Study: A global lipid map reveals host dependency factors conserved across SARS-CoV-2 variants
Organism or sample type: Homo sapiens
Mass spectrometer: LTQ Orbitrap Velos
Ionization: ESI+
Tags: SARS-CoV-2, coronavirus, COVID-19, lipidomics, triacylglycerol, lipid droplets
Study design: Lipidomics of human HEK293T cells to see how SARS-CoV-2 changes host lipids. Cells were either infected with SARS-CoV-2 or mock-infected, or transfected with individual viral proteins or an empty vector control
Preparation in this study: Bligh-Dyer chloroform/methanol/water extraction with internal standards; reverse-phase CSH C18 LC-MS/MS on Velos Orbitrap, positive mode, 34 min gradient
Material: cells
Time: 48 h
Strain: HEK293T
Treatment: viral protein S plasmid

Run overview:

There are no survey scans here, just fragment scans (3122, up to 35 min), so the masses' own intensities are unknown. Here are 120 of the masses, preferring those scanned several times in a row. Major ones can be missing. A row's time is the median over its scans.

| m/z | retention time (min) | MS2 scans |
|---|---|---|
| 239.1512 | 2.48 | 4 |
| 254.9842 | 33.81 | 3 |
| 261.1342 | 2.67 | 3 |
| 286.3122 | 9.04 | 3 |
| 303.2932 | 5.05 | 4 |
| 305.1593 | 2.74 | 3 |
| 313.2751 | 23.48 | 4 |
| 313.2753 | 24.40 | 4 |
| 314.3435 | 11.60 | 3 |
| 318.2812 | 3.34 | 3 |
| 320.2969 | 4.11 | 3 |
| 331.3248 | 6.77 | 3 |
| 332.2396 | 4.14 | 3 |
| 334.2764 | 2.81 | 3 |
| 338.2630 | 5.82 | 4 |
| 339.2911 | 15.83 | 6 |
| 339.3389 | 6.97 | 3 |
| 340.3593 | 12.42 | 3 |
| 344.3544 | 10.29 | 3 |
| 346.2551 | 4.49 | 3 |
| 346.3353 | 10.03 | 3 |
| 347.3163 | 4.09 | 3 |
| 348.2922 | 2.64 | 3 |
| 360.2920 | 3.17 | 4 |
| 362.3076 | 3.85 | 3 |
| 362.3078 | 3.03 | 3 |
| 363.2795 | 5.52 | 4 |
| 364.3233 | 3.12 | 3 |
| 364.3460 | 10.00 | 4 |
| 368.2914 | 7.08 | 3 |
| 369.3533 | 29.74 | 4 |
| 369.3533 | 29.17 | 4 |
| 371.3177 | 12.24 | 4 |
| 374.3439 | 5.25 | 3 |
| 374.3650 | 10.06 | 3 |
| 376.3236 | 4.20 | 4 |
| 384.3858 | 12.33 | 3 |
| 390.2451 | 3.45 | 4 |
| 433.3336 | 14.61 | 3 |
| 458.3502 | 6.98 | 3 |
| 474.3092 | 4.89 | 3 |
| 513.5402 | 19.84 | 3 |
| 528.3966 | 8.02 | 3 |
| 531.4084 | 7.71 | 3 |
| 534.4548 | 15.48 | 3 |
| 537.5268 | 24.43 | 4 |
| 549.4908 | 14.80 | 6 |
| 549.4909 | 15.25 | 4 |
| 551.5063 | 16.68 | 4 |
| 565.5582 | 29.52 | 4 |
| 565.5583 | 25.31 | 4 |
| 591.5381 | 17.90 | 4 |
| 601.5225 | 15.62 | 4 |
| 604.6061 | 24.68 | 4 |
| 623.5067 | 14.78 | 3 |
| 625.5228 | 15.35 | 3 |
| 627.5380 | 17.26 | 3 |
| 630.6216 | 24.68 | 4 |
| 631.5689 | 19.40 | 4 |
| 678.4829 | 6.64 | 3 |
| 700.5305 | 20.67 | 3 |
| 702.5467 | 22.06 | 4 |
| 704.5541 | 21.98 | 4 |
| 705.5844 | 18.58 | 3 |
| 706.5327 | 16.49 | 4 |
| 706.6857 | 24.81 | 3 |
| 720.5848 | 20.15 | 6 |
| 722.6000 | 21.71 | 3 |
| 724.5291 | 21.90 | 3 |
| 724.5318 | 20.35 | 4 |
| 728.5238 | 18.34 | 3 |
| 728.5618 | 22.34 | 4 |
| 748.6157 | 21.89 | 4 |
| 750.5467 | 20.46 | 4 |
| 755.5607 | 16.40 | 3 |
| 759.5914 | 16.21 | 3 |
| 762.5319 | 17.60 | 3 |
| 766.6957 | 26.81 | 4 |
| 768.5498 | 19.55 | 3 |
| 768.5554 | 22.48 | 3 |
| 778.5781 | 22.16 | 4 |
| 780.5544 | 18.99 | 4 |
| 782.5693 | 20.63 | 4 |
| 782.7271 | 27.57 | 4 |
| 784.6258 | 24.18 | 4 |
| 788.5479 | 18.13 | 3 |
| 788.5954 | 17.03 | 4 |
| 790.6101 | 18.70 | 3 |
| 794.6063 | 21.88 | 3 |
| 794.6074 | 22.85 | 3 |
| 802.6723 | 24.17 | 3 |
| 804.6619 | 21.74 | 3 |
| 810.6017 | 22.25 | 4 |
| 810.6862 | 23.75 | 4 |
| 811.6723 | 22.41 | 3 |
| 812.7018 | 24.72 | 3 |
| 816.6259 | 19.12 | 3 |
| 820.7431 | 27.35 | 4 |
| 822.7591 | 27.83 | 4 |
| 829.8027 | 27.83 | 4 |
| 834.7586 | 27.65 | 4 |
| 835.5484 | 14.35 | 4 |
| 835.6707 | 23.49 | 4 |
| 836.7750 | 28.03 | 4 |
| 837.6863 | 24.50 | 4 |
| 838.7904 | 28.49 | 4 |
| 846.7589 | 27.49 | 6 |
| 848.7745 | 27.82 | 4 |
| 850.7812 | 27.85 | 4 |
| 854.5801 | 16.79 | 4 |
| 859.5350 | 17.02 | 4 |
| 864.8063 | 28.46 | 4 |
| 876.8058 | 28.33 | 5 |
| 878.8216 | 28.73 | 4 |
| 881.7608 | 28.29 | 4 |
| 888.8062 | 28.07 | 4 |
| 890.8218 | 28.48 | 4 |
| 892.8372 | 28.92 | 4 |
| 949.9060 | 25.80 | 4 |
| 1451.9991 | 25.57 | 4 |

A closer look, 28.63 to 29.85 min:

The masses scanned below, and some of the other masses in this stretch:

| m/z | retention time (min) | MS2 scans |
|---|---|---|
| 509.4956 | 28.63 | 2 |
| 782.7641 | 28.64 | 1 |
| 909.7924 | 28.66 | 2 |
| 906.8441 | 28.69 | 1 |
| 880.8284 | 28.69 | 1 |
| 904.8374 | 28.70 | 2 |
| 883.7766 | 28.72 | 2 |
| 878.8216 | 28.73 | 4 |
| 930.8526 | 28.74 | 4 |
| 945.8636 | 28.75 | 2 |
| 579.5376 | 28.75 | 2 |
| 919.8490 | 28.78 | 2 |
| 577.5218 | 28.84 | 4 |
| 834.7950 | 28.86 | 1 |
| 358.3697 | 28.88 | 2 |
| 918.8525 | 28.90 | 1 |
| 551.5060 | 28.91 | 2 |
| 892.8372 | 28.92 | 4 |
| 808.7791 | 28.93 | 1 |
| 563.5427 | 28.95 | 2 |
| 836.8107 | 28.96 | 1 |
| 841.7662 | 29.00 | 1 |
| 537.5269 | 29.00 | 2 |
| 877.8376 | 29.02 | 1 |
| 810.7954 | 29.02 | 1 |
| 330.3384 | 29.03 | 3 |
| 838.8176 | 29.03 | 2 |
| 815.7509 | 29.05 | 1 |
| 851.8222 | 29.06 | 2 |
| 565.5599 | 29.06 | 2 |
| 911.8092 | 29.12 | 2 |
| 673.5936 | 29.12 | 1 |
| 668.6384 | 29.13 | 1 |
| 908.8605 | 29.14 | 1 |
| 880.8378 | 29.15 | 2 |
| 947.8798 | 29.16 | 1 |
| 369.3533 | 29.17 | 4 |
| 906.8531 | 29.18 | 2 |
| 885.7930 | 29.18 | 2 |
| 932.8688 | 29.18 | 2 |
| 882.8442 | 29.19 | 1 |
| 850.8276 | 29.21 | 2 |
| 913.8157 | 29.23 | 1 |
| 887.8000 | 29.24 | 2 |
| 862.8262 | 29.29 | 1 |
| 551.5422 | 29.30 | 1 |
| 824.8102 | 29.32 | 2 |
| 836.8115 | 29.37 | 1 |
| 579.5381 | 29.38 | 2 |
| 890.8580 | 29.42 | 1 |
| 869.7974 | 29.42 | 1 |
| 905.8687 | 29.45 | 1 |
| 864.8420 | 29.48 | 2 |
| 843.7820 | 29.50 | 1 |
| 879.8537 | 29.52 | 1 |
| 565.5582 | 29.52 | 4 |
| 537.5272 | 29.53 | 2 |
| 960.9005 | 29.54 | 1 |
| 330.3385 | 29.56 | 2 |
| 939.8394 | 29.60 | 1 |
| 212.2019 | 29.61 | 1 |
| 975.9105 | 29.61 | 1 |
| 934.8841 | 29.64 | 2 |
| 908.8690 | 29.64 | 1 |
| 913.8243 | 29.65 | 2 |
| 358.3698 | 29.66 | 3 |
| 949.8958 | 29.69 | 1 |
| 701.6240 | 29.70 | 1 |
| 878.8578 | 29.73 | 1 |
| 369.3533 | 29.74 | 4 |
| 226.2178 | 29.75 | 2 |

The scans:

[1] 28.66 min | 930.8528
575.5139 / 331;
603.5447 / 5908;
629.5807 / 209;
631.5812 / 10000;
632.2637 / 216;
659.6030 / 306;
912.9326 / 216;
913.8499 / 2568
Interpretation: Ion formula probably C59H112NO6+.

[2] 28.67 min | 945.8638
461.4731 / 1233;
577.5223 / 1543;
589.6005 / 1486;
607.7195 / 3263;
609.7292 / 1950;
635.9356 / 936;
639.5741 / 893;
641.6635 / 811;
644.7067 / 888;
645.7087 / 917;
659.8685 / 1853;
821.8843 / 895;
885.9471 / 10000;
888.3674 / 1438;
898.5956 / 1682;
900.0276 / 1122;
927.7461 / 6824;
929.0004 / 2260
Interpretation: Ion formula probably C59H113N2O6+. Another ion of the same compound would help confirm this.

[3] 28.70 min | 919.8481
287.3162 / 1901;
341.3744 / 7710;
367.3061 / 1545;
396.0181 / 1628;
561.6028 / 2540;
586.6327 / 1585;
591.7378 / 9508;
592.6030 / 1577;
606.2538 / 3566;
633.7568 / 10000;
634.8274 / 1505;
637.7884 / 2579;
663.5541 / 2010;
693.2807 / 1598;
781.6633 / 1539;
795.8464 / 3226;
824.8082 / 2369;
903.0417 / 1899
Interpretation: Ion formula probably C57H111N2O6+. Another ion of the same compound would help confirm this.

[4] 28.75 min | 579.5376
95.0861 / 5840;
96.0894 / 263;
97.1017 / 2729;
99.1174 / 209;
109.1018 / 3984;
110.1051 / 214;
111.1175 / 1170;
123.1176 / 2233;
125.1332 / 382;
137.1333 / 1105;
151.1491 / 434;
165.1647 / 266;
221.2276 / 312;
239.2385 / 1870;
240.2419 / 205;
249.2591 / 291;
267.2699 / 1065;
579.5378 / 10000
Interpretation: Ion formula probably C37H71O4+.
Fragment ions:
  579.5378 C37H71O4+ precursor
  267.2699 C18H35O+
  249.2591 C18H33+
  239.2385 C16H31O+
  221.2276 C16H29+
  165.1647 C12H21+
  151.1491 C11H19+
  137.1333 C10H17+
  125.1332 C9H17+
  123.1176 C9H15+
  111.1175 C8H15+
  109.1018 C8H13+
  97.1017 C7H13+
  95.0861 C7H11+

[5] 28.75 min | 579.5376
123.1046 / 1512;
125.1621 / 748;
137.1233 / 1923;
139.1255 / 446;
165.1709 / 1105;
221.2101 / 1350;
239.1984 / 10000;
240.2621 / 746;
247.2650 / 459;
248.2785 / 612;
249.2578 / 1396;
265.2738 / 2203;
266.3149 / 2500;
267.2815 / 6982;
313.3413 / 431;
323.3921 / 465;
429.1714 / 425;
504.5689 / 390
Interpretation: The ion is C37H71O4+. This scan alone may not settle the call. Much of the strong signal is not assigned to this ion.

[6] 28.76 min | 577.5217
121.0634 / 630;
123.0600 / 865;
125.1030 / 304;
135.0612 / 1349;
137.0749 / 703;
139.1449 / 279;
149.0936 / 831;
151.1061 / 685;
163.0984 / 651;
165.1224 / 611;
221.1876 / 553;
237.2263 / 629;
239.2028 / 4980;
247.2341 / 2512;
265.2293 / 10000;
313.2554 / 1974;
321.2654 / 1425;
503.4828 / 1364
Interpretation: The ion is C37H69O4+. This scan alone may not settle the call. Much of the strong signal is not assigned to this ion.

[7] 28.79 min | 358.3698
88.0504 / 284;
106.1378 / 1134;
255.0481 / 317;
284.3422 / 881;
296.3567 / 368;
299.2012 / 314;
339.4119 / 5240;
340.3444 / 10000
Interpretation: Ion formula probably C22H48NO2+.

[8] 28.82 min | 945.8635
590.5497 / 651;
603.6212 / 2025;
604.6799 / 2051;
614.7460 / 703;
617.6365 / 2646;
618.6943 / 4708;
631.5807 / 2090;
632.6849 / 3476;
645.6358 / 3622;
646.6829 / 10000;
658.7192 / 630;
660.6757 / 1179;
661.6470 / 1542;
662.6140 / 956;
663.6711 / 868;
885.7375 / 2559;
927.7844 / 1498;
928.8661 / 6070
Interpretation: Ion formula probably C59H113N2O6+. Another ion of the same compound would help confirm this.

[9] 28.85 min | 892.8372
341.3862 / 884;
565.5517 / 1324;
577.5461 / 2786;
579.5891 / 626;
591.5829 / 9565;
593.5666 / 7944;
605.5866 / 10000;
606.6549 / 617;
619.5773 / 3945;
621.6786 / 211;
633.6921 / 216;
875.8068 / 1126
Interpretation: The ion is C56H110NO6+. This scan alone may not settle the call.

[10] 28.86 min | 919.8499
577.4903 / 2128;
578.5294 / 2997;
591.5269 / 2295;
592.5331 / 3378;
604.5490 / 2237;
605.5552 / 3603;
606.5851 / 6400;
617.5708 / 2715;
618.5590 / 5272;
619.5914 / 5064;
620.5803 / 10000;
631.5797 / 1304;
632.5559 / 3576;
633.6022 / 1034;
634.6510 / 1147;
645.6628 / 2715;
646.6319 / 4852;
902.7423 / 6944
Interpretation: Ion formula probably C57H111N2O6+. Another ion of the same compound would help confirm this. (p = 0.68).
Fragment ions:
  631.5797 C40H75N2O3+
  606.5851 C39H76NO3+
  605.5552 C39H73O4+
  592.5331 C37H70NO4+
  591.5269 C37H69NO4+•

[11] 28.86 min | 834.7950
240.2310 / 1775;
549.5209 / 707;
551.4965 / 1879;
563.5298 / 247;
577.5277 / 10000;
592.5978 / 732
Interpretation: Ion formula probably C53H104NO5+. This scan alone may not settle the call. Much of the strong signal is not assigned to this ion.

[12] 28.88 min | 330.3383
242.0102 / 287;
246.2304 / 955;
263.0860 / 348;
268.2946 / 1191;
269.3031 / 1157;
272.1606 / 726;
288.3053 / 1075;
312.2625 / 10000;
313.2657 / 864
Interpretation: Ion formula probably C20H44NO2+. Much of the strong signal is not assigned to this ion.

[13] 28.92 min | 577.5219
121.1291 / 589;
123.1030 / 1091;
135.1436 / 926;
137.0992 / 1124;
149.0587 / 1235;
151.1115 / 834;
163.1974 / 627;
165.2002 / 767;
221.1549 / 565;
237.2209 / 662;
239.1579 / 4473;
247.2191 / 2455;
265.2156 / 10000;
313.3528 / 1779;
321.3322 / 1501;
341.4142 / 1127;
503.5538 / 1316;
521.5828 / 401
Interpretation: Ion formula probably C37H69O4+. This scan alone may not settle the call.

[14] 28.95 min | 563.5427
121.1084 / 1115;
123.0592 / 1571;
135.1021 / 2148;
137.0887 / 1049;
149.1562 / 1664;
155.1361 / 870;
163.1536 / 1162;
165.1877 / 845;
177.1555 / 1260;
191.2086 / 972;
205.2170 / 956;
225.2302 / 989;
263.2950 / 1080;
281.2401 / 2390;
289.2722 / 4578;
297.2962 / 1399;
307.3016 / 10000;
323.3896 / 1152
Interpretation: Ion formula probably C37H71O3+.

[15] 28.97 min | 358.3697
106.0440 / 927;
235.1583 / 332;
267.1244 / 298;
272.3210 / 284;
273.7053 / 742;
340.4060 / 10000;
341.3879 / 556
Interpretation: Ion formula probably C22H48NO2+. This scan alone may not settle the call.

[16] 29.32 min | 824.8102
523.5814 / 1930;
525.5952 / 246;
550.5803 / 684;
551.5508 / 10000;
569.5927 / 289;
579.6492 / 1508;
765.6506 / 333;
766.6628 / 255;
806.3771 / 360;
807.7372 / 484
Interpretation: Ion formula probably C52H106NO5+.

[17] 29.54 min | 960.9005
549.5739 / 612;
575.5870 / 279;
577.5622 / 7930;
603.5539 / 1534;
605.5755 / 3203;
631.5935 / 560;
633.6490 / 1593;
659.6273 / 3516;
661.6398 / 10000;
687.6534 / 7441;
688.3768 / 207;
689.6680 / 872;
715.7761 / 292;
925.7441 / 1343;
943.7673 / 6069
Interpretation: The ion is C61H118NO6+. This scan alone may not settle the call. (p = 0.90).
Fragment ions:
  687.6534 C42H87O6+
  659.6273 C43H81NO3+•

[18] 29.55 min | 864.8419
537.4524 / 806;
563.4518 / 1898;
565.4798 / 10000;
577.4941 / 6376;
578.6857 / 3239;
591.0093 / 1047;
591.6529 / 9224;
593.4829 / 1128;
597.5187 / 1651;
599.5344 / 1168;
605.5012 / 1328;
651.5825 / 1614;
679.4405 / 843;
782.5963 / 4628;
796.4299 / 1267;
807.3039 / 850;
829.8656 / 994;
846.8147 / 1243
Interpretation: Ion formula probably C55H110NO5+. This scan alone may not settle the call. Much of the strong signal is not assigned to this ion.

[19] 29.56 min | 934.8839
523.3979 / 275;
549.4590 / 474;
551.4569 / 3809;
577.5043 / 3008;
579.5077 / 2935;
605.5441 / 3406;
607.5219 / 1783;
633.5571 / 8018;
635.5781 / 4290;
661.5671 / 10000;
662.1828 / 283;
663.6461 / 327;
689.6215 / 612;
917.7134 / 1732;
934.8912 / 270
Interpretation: The ion is C59H116NO6+. Much of the strong signal is not assigned to this ion.

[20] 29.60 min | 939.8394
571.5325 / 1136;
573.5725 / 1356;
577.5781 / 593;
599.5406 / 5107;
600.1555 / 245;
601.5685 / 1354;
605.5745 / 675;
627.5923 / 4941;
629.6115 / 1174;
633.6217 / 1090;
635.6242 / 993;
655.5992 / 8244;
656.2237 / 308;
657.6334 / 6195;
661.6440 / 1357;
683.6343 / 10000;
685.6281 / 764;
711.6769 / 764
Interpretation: Ion formula probably C59H112NaO6+. This scan alone may not settle the call.

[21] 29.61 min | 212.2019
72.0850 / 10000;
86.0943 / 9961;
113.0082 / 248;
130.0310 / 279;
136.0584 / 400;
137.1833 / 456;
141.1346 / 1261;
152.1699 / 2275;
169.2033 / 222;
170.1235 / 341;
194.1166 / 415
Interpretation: Ion formula probably C13H26NO+. Much of the strong signal is not assigned to this ion.

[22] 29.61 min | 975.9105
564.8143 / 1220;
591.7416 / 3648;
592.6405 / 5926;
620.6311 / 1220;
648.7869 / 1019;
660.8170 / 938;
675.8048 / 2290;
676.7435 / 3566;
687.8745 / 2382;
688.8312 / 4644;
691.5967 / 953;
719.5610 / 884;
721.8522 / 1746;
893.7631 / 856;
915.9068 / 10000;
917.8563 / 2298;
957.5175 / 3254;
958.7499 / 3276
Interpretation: The ion is C61H119N2O6+. Another ion of the same compound would help confirm this.

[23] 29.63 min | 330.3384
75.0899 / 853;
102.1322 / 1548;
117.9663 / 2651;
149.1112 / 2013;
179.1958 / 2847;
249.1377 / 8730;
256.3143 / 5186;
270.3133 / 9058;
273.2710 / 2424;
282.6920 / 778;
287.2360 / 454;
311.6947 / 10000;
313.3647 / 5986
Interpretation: Ion formula probably C20H44NO2+. Much of the strong signal is not assigned to this ion.

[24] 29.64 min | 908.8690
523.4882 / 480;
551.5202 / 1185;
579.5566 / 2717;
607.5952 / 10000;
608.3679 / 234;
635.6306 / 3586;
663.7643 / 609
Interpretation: The ion is C57H114NO6+. (p = 0.97) Class: Glycerolipids. This scan alone may not settle the call.

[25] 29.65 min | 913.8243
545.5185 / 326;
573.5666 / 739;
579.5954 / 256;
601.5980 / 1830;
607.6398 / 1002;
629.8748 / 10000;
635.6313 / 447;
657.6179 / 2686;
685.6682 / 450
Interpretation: The ion is C57H110NaO6+. This scan alone may not settle the call.

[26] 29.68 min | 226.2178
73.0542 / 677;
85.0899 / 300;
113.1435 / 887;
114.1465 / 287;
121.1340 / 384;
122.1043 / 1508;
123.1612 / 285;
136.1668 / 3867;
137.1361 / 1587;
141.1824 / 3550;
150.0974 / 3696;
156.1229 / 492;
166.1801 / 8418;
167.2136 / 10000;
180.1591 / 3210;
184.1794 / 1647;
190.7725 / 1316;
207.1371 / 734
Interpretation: Ion formula probably C14H28NO+. This scan alone may not settle the call. Much of the strong signal is not assigned to this ion.

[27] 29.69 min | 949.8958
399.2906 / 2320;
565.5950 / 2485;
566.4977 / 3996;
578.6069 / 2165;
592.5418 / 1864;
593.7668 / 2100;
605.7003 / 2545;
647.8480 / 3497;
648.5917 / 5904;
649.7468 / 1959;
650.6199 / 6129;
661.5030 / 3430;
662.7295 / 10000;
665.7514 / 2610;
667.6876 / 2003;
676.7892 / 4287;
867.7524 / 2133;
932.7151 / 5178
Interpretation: Ion formula probably C59H117N2O6+. Another ion of the same compound would help confirm this.

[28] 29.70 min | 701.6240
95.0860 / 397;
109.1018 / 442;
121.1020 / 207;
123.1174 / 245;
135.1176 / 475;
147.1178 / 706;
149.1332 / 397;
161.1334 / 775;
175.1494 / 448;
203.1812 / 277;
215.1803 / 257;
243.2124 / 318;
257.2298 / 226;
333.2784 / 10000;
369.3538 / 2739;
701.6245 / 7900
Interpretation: Tentatively the lipid CE 20:1 (C47H82O2, [M+Na]+). (p = 0.58).
Fragment ions:
  701.6245 C47H82NaO2+ precursor
  369.3538 C27H45+
  333.2784 C20H38NaO2+
  175.1494 C13H19+
  161.1334 C12H17+
  147.1178 C11H15+
  135.1176 C10H15+
  109.1018 C8H13+

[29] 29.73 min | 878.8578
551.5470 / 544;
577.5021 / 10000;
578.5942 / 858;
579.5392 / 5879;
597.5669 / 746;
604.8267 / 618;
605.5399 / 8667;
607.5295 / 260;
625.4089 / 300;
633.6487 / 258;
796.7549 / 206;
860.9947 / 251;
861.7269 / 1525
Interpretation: Ion formula probably C56H112NO5+. Much of the strong signal is not assigned to this ion.

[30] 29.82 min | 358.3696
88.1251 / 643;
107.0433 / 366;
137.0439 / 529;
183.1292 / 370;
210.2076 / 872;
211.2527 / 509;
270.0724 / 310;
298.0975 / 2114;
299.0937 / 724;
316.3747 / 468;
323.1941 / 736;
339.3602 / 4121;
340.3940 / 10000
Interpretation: Ion formula probably C22H48NO2+. This scan alone may not settle the call.

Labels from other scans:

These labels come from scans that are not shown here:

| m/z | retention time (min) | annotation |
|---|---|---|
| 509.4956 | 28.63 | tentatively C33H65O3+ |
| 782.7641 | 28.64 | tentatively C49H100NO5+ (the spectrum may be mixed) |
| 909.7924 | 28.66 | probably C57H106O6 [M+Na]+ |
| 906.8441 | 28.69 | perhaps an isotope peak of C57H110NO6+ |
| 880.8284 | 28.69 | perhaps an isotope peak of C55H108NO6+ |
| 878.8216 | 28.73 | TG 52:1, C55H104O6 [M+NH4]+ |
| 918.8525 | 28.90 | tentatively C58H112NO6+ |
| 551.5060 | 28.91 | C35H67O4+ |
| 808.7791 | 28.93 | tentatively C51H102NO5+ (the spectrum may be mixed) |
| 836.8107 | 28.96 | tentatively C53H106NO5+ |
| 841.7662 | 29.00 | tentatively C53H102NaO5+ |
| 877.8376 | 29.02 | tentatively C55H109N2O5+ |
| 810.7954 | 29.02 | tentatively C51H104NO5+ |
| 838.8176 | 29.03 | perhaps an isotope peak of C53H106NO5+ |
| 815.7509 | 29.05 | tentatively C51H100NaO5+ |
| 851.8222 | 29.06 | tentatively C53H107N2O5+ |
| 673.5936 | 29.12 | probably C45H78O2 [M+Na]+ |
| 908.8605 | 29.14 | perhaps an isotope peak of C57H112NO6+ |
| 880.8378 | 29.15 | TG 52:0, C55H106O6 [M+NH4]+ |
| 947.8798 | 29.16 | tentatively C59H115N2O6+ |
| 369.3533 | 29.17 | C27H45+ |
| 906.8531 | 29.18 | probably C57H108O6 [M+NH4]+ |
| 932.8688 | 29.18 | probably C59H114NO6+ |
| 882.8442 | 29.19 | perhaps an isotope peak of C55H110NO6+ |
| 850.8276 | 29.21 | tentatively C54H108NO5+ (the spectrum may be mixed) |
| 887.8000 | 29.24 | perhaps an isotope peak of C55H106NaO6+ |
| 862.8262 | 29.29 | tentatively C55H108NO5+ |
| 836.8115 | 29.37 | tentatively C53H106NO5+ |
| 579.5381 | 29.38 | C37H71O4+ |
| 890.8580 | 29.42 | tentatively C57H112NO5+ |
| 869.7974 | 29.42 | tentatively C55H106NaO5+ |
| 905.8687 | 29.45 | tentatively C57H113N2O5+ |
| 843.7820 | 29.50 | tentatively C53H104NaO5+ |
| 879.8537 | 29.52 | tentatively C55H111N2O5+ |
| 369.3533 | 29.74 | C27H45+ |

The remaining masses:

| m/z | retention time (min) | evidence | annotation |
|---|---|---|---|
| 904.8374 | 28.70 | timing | probably [M+NH4]+ of the molecule that gives 909.7924 (C57H106O6) |
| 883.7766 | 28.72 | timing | probably [M+Na]+ of the molecule that gives 878.8216 (TG 52:1) |
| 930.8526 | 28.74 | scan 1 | tentatively C59H112NO6+ |
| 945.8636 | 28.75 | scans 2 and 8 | tentatively C59H113N2O6+ |
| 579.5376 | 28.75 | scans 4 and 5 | tentatively C37H71O4+ |
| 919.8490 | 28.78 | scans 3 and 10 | tentatively C57H111N2O6+ |
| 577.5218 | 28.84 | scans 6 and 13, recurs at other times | probably C37H69O4+ (the spectrum may be mixed) (perhaps background, or a peak's tail) |
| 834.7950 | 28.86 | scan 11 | tentatively C53H104NO5+ (the spectrum may be mixed) |
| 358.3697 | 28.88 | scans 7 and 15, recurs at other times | tentatively C22H48NO2+ (perhaps background, or a peak's tail) |
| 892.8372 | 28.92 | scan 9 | probably C56H110NO6+ |
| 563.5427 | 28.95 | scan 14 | tentatively C37H71O3+ |
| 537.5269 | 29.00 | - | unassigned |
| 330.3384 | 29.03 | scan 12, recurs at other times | tentatively C20H44NO2+ (the spectrum may be mixed) (perhaps background, or a peak's tail) |
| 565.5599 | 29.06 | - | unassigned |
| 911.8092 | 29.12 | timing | probably [M+Na]+ of the molecule that gives 906.8531 (C57H108O6) |
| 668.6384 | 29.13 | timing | probably [M+NH4]+ of the molecule that gives 673.5936 (C45H78O2) |
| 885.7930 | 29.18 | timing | probably [M+Na]+ of the molecule that gives 880.8378 (TG 52:0) |
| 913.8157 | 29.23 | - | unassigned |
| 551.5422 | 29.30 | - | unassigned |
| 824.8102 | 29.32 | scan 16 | tentatively C52H106NO5+ |
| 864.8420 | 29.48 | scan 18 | tentatively C55H110NO5+ (the spectrum may be mixed) |
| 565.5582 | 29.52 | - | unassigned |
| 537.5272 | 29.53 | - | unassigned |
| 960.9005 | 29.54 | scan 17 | probably C61H118NO6+ |
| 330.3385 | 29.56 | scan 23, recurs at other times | tentatively C20H44NO2+ (the spectrum may be mixed) (perhaps background, or a peak's tail) |
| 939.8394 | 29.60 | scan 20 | tentatively C59H112NaO6+ |
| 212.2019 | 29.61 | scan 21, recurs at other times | tentatively C13H26NO+ (the spectrum may be mixed) (perhaps background, or a peak's tail) |
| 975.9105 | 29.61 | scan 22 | probably C61H119N2O6+ |
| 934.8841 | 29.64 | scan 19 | probably C59H116NO6+ (the spectrum may be mixed) |
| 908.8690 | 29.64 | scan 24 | probably C57H114NO6+ |
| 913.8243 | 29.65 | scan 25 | probably C57H110NaO6+ |
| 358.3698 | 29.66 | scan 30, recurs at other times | tentatively C22H48NO2+ (perhaps background, or a peak's tail) |
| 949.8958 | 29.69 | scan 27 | tentatively C59H117N2O6+ |
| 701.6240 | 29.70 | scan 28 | tentatively CE 20:1, C47H82O2 [M+Na]+ |
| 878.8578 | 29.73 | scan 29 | tentatively C56H112NO5+ (the spectrum may be mixed) |
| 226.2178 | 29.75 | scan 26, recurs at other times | tentatively C14H28NO+ (the spectrum may be mixed) (perhaps background, or a peak's tail) |

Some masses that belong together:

- At 28.66 min, 2 masses probably come from one molecule, C57H106O6: 909.7924 [M+Na]+ and 904.8374 [M+NH4]+.
- At 28.73 min, 2 masses probably come from one molecule, TG 52:1 (C55H104O6): 878.8216 [M+NH4]+ and 883.7766 [M+Na]+.
- At 29.12 min, 2 masses probably come from one molecule, C45H78O2: 673.5936 [M+Na]+ and 668.6384 [M+NH4]+.
- At 29.15 min, 2 masses probably come from one molecule, TG 52:0 (C55H106O6): 880.8378 [M+NH4]+ and 885.7930 [M+Na]+.
- At 29.18 min, 2 masses probably come from one molecule, C57H108O6: 906.8531 [M+NH4]+ and 911.8092 [M+Na]+.